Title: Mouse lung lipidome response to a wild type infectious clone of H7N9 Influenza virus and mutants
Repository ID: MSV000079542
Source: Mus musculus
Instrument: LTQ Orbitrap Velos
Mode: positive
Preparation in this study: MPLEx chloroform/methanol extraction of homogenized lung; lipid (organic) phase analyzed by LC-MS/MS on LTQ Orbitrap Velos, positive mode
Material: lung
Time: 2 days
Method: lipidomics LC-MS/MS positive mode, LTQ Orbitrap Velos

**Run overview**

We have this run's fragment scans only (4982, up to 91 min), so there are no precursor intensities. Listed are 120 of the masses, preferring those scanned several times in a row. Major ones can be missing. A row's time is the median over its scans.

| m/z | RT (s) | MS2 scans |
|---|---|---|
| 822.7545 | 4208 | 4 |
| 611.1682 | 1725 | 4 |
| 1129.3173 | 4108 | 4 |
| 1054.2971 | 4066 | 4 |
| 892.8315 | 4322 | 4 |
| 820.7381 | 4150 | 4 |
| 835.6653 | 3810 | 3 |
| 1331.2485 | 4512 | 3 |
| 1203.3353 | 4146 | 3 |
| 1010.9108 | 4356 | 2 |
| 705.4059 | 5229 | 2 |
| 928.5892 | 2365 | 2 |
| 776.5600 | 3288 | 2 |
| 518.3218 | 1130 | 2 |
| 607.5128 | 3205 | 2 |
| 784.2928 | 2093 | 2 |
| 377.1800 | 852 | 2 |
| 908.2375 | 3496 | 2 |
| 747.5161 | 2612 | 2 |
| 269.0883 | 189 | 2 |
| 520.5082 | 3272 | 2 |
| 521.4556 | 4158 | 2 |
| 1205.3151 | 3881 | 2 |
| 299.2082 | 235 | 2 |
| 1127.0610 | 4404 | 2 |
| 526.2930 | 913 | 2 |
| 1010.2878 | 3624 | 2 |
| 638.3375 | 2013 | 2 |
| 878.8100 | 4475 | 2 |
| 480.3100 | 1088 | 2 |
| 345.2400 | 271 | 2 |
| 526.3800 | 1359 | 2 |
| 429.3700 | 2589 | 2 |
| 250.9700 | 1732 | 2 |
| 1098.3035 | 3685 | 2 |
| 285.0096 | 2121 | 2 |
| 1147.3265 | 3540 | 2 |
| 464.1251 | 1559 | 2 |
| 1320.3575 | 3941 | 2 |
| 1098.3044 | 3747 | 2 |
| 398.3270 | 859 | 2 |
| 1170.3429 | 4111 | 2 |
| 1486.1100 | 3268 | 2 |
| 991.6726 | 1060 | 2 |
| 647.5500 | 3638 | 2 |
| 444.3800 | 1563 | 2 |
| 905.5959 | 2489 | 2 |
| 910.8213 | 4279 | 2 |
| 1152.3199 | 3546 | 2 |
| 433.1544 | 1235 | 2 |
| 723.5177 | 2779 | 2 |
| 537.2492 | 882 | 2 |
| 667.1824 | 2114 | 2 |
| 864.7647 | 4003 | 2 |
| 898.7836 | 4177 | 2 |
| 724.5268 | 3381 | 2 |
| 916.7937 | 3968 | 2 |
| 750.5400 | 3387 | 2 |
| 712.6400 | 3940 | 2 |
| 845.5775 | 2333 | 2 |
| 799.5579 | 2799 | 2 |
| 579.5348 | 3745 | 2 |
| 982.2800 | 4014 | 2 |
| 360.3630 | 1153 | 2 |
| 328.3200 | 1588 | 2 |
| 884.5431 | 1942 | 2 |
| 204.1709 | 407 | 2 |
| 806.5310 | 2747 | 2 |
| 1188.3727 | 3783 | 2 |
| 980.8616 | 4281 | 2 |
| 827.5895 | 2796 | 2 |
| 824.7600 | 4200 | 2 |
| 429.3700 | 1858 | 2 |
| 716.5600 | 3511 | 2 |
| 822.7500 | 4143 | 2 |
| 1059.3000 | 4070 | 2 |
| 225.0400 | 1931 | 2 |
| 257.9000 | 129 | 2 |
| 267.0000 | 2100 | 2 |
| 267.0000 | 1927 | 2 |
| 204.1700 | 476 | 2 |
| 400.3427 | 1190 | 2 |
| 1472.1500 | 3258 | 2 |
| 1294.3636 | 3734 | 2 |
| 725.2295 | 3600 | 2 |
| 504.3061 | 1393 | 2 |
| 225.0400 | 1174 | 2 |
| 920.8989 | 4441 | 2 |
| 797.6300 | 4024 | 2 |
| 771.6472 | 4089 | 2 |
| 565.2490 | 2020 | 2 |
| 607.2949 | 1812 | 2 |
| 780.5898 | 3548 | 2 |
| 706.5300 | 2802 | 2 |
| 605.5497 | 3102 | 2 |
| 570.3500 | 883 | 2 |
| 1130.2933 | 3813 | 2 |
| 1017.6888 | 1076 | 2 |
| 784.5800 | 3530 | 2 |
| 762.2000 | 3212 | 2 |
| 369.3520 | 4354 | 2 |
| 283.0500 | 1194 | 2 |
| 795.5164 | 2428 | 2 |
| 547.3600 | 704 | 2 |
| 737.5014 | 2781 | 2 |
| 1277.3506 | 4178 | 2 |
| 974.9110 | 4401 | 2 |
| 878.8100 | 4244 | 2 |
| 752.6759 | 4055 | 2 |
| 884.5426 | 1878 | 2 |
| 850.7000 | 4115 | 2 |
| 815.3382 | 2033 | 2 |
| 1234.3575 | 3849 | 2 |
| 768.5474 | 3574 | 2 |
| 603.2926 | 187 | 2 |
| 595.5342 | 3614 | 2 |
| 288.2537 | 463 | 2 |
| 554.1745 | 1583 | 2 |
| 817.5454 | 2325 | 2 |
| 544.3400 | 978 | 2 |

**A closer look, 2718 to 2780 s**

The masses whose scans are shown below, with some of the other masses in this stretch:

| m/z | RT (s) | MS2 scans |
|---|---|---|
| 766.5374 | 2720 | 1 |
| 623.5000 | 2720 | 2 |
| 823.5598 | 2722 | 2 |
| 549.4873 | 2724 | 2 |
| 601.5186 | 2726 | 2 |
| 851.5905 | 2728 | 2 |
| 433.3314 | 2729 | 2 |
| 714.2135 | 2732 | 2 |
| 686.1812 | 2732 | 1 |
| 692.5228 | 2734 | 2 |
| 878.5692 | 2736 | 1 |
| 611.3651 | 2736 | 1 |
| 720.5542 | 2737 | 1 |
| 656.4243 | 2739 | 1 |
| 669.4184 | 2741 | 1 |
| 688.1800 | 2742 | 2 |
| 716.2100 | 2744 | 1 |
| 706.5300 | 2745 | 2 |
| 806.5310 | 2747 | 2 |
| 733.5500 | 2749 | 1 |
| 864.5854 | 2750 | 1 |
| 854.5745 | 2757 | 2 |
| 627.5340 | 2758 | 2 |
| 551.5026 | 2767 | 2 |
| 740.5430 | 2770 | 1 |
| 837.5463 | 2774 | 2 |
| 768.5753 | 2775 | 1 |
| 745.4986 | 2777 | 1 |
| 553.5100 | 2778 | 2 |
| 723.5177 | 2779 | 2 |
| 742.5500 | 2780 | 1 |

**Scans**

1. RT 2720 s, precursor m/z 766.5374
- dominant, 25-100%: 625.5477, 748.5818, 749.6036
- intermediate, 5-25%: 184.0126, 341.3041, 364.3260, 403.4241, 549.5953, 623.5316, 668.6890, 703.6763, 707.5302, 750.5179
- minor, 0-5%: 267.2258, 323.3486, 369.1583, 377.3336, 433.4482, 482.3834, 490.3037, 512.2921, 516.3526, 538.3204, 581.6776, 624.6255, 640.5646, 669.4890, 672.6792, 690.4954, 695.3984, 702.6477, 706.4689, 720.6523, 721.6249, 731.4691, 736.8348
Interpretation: Ion formula probably C43H77NO8P+.
Annotated peaks: 341.3041 = C21H41O3+

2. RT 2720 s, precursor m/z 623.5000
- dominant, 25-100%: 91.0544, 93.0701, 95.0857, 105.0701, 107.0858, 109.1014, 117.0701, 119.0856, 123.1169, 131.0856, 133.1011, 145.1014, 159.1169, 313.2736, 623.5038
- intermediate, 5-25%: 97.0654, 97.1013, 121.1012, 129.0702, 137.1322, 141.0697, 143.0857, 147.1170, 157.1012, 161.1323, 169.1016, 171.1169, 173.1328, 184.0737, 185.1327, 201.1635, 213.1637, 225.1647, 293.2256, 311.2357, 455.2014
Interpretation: Likely formula C41H68O5 ([M+H-H2O]+, ion C41H67O4+).
Annotated peaks: 91.0544 = C7H7+; 93.0701 = C7H9+; 95.0857 = C7H11+; 97.0654 = C6H9O+; 97.1013 = C7H13+; 105.0701 = C8H9+; 107.0858 = C8H11+; 109.1014 = C8H13+; 117.0701 = C9H9+; 119.0856 = C9H11+; 121.1012 = C9H13+; 123.1169 = C9H15+; 129.0702 = C10H9+; 131.0856 = C10H11+; 133.1011 = C10H13+; 137.1322 = C10H17+; 141.0697 = C11H9+; 143.0857 = C11H11+; 145.1014 = C11H13+; 147.1170 = C11H15+; 157.1012 = C12H13+; 159.1169 = C12H15+; 161.1323 = C12H17+; 169.1016 = C13H13+; 171.1169 = C13H15+; 173.1328 = C13H17+; 185.1327 = C14H17+; 201.1635 = C15H21+; 213.1637 = C16H21+; 225.1647 = C17H21+; 293.2256 = C22H29+; 311.2357 = C22H31O+; 313.2736 = C19H37O3+; 623.5038 = C41H67O4+ (precursor)

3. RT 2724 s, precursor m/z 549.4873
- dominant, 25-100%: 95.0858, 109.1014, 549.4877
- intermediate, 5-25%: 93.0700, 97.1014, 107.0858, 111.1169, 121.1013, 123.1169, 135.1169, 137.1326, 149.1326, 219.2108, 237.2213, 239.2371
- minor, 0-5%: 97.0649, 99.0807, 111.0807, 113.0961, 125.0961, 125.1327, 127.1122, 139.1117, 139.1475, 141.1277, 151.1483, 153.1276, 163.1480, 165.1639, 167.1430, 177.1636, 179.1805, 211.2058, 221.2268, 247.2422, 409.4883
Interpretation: Likely formula C35H66O5 ([M+H-H2O]+, ion C35H65O4+). Likely class: Glycerolipids.
Annotated peaks: 93.0700 = C7H9+; 95.0858 = C7H11+; 97.1014 = C7H13+; 107.0858 = C8H11+; 109.1014 = C8H13+; 111.0807 = C7H11O+; 111.1169 = C8H15+; 121.1013 = C9H13+; 123.1169 = C9H15+; 125.1327 = C9H17+; 135.1169 = C10H15+; 137.1326 = C10H17+; 149.1326 = C11H17+; 151.1483 = C11H19+; 153.1276 = C10H17O+; 163.1480 = C12H19+; 165.1639 = C12H21+; 177.1636 = C13H21+; 219.2108 = C16H27+; 221.2268 = C16H29+; 237.2213 = C16H29O+; 239.2371 = C16H31O+; 549.4877 = C35H65O4+ (precursor)

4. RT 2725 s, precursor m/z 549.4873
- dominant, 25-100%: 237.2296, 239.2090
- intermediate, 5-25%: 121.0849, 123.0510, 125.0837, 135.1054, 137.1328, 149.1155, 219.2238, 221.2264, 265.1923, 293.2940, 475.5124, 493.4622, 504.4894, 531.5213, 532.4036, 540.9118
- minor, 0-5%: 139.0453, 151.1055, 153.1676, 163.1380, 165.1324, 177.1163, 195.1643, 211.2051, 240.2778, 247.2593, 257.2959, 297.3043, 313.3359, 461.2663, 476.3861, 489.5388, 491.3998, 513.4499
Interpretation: Ion formula C35H65O4+; adduct and structure open. This scan alone may not settle the call.

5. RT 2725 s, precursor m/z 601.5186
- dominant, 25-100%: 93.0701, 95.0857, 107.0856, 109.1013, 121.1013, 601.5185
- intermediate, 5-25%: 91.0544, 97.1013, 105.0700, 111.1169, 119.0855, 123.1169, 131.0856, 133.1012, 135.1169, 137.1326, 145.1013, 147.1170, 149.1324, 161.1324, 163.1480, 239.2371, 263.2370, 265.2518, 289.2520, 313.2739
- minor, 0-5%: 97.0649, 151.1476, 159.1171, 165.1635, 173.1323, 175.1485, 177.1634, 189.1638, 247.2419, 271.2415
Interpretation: Likely formula C39H70O5 ([M+H-H2O]+, ion C39H69O4+). Likely class: Glycerolipids.
Annotated peaks: 91.0544 = C7H7+; 93.0701 = C7H9+; 95.0857 = C7H11+; 97.0649 = C6H9O+; 97.1013 = C7H13+; 105.0700 = C8H9+; 107.0856 = C8H11+; 109.1013 = C8H13+; 111.1169 = C8H15+; 119.0855 = C9H11+; 121.1013 = C9H13+; 123.1169 = C9H15+; 131.0856 = C10H11+; 133.1012 = C10H13+; 135.1169 = C10H15+; 137.1326 = C10H17+; 145.1013 = C11H13+; 147.1170 = C11H15+; 149.1324 = C11H17+; 151.1476 = C11H19+; 159.1171 = C12H15+; 161.1324 = C12H17+; 163.1480 = C12H19+; 165.1635 = C12H21+; 173.1323 = C13H17+; 175.1485 = C13H19+; 177.1634 = C13H21+; 189.1638 = C14H21+; 239.2371 = C16H31O+; 247.2419 = C18H31+; 263.2370 = C18H31O+; 265.2518 = C18H33O+; 271.2415 = C20H31+; 289.2520 = C20H33O+; 313.2739 = C19H37O3+; 601.5185 = C39H69O4+ (precursor)

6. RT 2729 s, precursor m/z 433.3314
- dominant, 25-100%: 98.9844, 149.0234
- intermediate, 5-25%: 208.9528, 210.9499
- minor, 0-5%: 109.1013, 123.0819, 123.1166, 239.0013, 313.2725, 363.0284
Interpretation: Ion formula probably C27H45O4+. Some main peaks are unassigned, so the spectrum may be mixed.

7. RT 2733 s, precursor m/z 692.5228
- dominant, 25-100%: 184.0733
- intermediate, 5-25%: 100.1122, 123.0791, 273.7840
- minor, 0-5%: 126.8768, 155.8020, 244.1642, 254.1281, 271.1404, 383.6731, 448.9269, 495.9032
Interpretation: Lipid: PC 29:0 (C37H74NO8P, [M+H]+).
Annotated peaks: 100.1122 = C6H14N+; 184.0733 = C5H15NO4P+

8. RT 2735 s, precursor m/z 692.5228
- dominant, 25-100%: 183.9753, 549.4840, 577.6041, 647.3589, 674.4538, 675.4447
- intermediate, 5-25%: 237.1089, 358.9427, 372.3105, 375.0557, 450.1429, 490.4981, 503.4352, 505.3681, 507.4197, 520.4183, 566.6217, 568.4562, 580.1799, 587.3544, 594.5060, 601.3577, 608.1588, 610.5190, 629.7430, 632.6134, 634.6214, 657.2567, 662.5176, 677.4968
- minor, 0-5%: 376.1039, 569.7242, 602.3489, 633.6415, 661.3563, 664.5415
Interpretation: Ion formula C37H75NO8P+; adduct and structure open. This scan alone may not settle the call.

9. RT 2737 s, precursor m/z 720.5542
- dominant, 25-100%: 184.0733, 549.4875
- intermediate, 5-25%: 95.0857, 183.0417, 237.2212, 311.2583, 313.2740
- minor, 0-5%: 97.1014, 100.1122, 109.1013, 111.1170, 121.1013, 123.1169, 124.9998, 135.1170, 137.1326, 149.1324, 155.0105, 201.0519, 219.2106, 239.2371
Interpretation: Ion formula probably C39H79NO8P+. Likely class: Glycerophospholipids.
Annotated peaks: 95.0857 = C7H11+; 183.0417 = C5H12O5P+; 184.0733 = C5H15NO4P+; 237.2212 = C16H29O+; 239.2371 = C16H31O+; 311.2583 = C19H35O3+; 313.2740 = C19H37O3+; 549.4875 = C35H65O4+

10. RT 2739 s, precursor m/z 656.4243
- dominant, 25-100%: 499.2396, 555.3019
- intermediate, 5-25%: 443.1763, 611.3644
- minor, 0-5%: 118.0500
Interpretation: Candidate ion formulas, none certain: C31H62NO13+, score 0.19. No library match.

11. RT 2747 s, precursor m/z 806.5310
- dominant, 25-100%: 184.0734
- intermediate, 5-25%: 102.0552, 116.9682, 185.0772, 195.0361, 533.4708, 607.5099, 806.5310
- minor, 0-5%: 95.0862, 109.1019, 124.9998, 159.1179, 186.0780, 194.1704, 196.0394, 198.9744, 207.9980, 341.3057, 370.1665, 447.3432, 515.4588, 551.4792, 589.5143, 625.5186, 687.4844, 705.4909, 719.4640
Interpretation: Ion formula probably C45H77NO9P+.
Annotated peaks: 102.0552 = C4H8NO2+; 184.0734 = C5H15NO4P+; 806.5310 = C45H77NO9P+ (precursor)

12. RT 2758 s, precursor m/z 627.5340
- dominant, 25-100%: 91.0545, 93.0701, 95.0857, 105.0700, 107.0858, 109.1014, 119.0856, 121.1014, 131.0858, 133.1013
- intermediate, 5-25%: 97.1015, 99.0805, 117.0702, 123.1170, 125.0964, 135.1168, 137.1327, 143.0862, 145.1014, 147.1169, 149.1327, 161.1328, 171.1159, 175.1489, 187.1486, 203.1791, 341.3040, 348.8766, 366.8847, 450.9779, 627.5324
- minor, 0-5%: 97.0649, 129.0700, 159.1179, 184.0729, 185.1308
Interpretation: Likely formula C41H72O5 ([M+H-H2O]+, ion C41H71O4+). Likely class: Glycerolipids.
Annotated peaks: 91.0545 = C7H7+; 93.0701 = C7H9+; 95.0857 = C7H11+; 97.0649 = C6H9O+; 97.1015 = C7H13+; 99.0805 = C6H11O+; 105.0700 = C8H9+; 107.0858 = C8H11+; 109.1014 = C8H13+; 117.0702 = C9H9+; 119.0856 = C9H11+; 121.1014 = C9H13+; 123.1170 = C9H15+; 125.0964 = C8H13O+; 129.0700 = C10H9+; 131.0858 = C10H11+; 133.1013 = C10H13+; 135.1168 = C10H15+; 137.1327 = C10H17+; 143.0862 = C11H11+; 145.1014 = C11H13+; 147.1169 = C11H15+; 149.1327 = C11H17+; 159.1179 = C12H15+; 161.1328 = C12H17+; 175.1489 = C13H19+; 187.1486 = C14H19+; 203.1791 = C15H23+; 341.3040 = C21H41O3+; 627.5324 = C41H71O4+ (precursor)

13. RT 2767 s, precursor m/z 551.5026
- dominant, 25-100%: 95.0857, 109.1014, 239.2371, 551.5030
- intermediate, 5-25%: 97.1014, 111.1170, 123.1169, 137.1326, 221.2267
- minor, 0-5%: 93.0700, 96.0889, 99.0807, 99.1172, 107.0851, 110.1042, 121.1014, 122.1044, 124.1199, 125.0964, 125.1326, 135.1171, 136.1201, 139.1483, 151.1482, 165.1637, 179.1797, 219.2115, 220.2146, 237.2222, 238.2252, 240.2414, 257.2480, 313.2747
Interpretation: Ion formula C35H67O4+; adduct and structure open. Likely class: Glycerolipids.
Annotated peaks: 95.0857 = C7H11+; 97.1014 = C7H13+; 109.1014 = C8H13+; 111.1170 = C8H15+; 121.1014 = C9H13+; 123.1169 = C9H15+; 125.1326 = C9H17+; 135.1171 = C10H15+; 137.1326 = C10H17+; 151.1482 = C11H19+; 165.1637 = C12H21+; 221.2267 = C16H29+; 239.2371 = C16H31O+; 551.5030 = C35H67O4+ (precursor)

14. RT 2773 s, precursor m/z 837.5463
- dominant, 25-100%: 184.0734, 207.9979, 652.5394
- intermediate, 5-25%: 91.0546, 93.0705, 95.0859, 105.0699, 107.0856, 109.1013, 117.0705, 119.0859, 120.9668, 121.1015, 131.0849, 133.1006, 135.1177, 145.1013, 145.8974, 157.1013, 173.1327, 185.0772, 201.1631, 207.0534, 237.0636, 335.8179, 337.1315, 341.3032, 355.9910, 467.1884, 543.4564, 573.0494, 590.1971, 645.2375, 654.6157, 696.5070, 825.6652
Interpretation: Ion formula C46H79NO10P+; adduct and structure open. What was isolated is the M+1 isotope of that ion.

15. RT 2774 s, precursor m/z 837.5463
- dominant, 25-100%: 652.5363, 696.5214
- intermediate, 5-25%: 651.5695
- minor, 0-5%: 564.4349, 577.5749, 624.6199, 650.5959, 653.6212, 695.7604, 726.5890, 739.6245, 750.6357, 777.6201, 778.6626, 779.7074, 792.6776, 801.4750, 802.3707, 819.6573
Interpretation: Ion formula probably C46H79NO10P+. What was isolated is the M+1 isotope of that ion.

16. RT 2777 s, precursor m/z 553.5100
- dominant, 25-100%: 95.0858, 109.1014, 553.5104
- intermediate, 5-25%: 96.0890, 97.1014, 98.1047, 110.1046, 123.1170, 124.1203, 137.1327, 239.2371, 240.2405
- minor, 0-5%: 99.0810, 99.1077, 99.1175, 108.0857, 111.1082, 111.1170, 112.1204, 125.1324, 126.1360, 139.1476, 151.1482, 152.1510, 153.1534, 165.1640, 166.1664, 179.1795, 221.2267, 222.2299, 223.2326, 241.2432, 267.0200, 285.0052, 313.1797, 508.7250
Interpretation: By mass alone: 151.1482 C11H19+, 137.1327 C10H17+, 125.1324 C9H17+, 123.1170 C9H15+, 111.1170 C8H15+, 109.1014 C8H13+, 97.1014 C7H13+, 95.0858 C7H11+. No formula scored well. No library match.

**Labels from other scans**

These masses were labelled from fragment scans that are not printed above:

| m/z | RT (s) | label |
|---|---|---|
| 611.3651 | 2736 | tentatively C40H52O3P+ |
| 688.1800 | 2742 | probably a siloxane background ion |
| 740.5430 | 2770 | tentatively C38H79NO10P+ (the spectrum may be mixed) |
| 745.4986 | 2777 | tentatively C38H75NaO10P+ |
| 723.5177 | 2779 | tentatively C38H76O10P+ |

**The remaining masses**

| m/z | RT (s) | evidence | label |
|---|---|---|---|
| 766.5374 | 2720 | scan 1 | tentatively C43H77NO8P+ |
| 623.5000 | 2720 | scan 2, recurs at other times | probably C41H68O5 [M+H-H2O]+ (perhaps background, or a peak's tail) |
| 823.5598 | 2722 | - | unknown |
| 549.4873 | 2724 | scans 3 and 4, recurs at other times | probably C35H66O5 [M+H-H2O]+ (perhaps background, or a peak's tail) |
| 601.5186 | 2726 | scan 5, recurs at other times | probably C39H70O5 [M+H-H2O]+ (perhaps background, or a peak's tail) |
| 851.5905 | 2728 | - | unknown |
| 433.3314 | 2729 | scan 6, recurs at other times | tentatively C27H45O4+ (the spectrum may be mixed) (perhaps background, or a peak's tail) |
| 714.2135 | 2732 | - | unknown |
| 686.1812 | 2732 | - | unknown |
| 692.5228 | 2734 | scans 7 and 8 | PC 29:0, C37H74NO8P [M+H]+ |
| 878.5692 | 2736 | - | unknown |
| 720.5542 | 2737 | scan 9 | tentatively C39H79NO8P+ |
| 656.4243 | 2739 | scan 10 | unknown |
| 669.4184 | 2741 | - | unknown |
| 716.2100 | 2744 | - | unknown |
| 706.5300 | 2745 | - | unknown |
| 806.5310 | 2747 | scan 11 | tentatively C45H77NO9P+ |
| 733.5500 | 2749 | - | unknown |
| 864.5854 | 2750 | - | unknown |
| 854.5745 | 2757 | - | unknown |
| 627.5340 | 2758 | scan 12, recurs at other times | probably C41H72O5 [M+H-H2O]+ (perhaps background, or a peak's tail) |
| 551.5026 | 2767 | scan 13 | C35H67O4+ |
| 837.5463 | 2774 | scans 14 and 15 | perhaps an isotope peak of C46H79NO10P+ |
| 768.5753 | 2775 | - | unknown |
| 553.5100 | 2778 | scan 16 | unknown |
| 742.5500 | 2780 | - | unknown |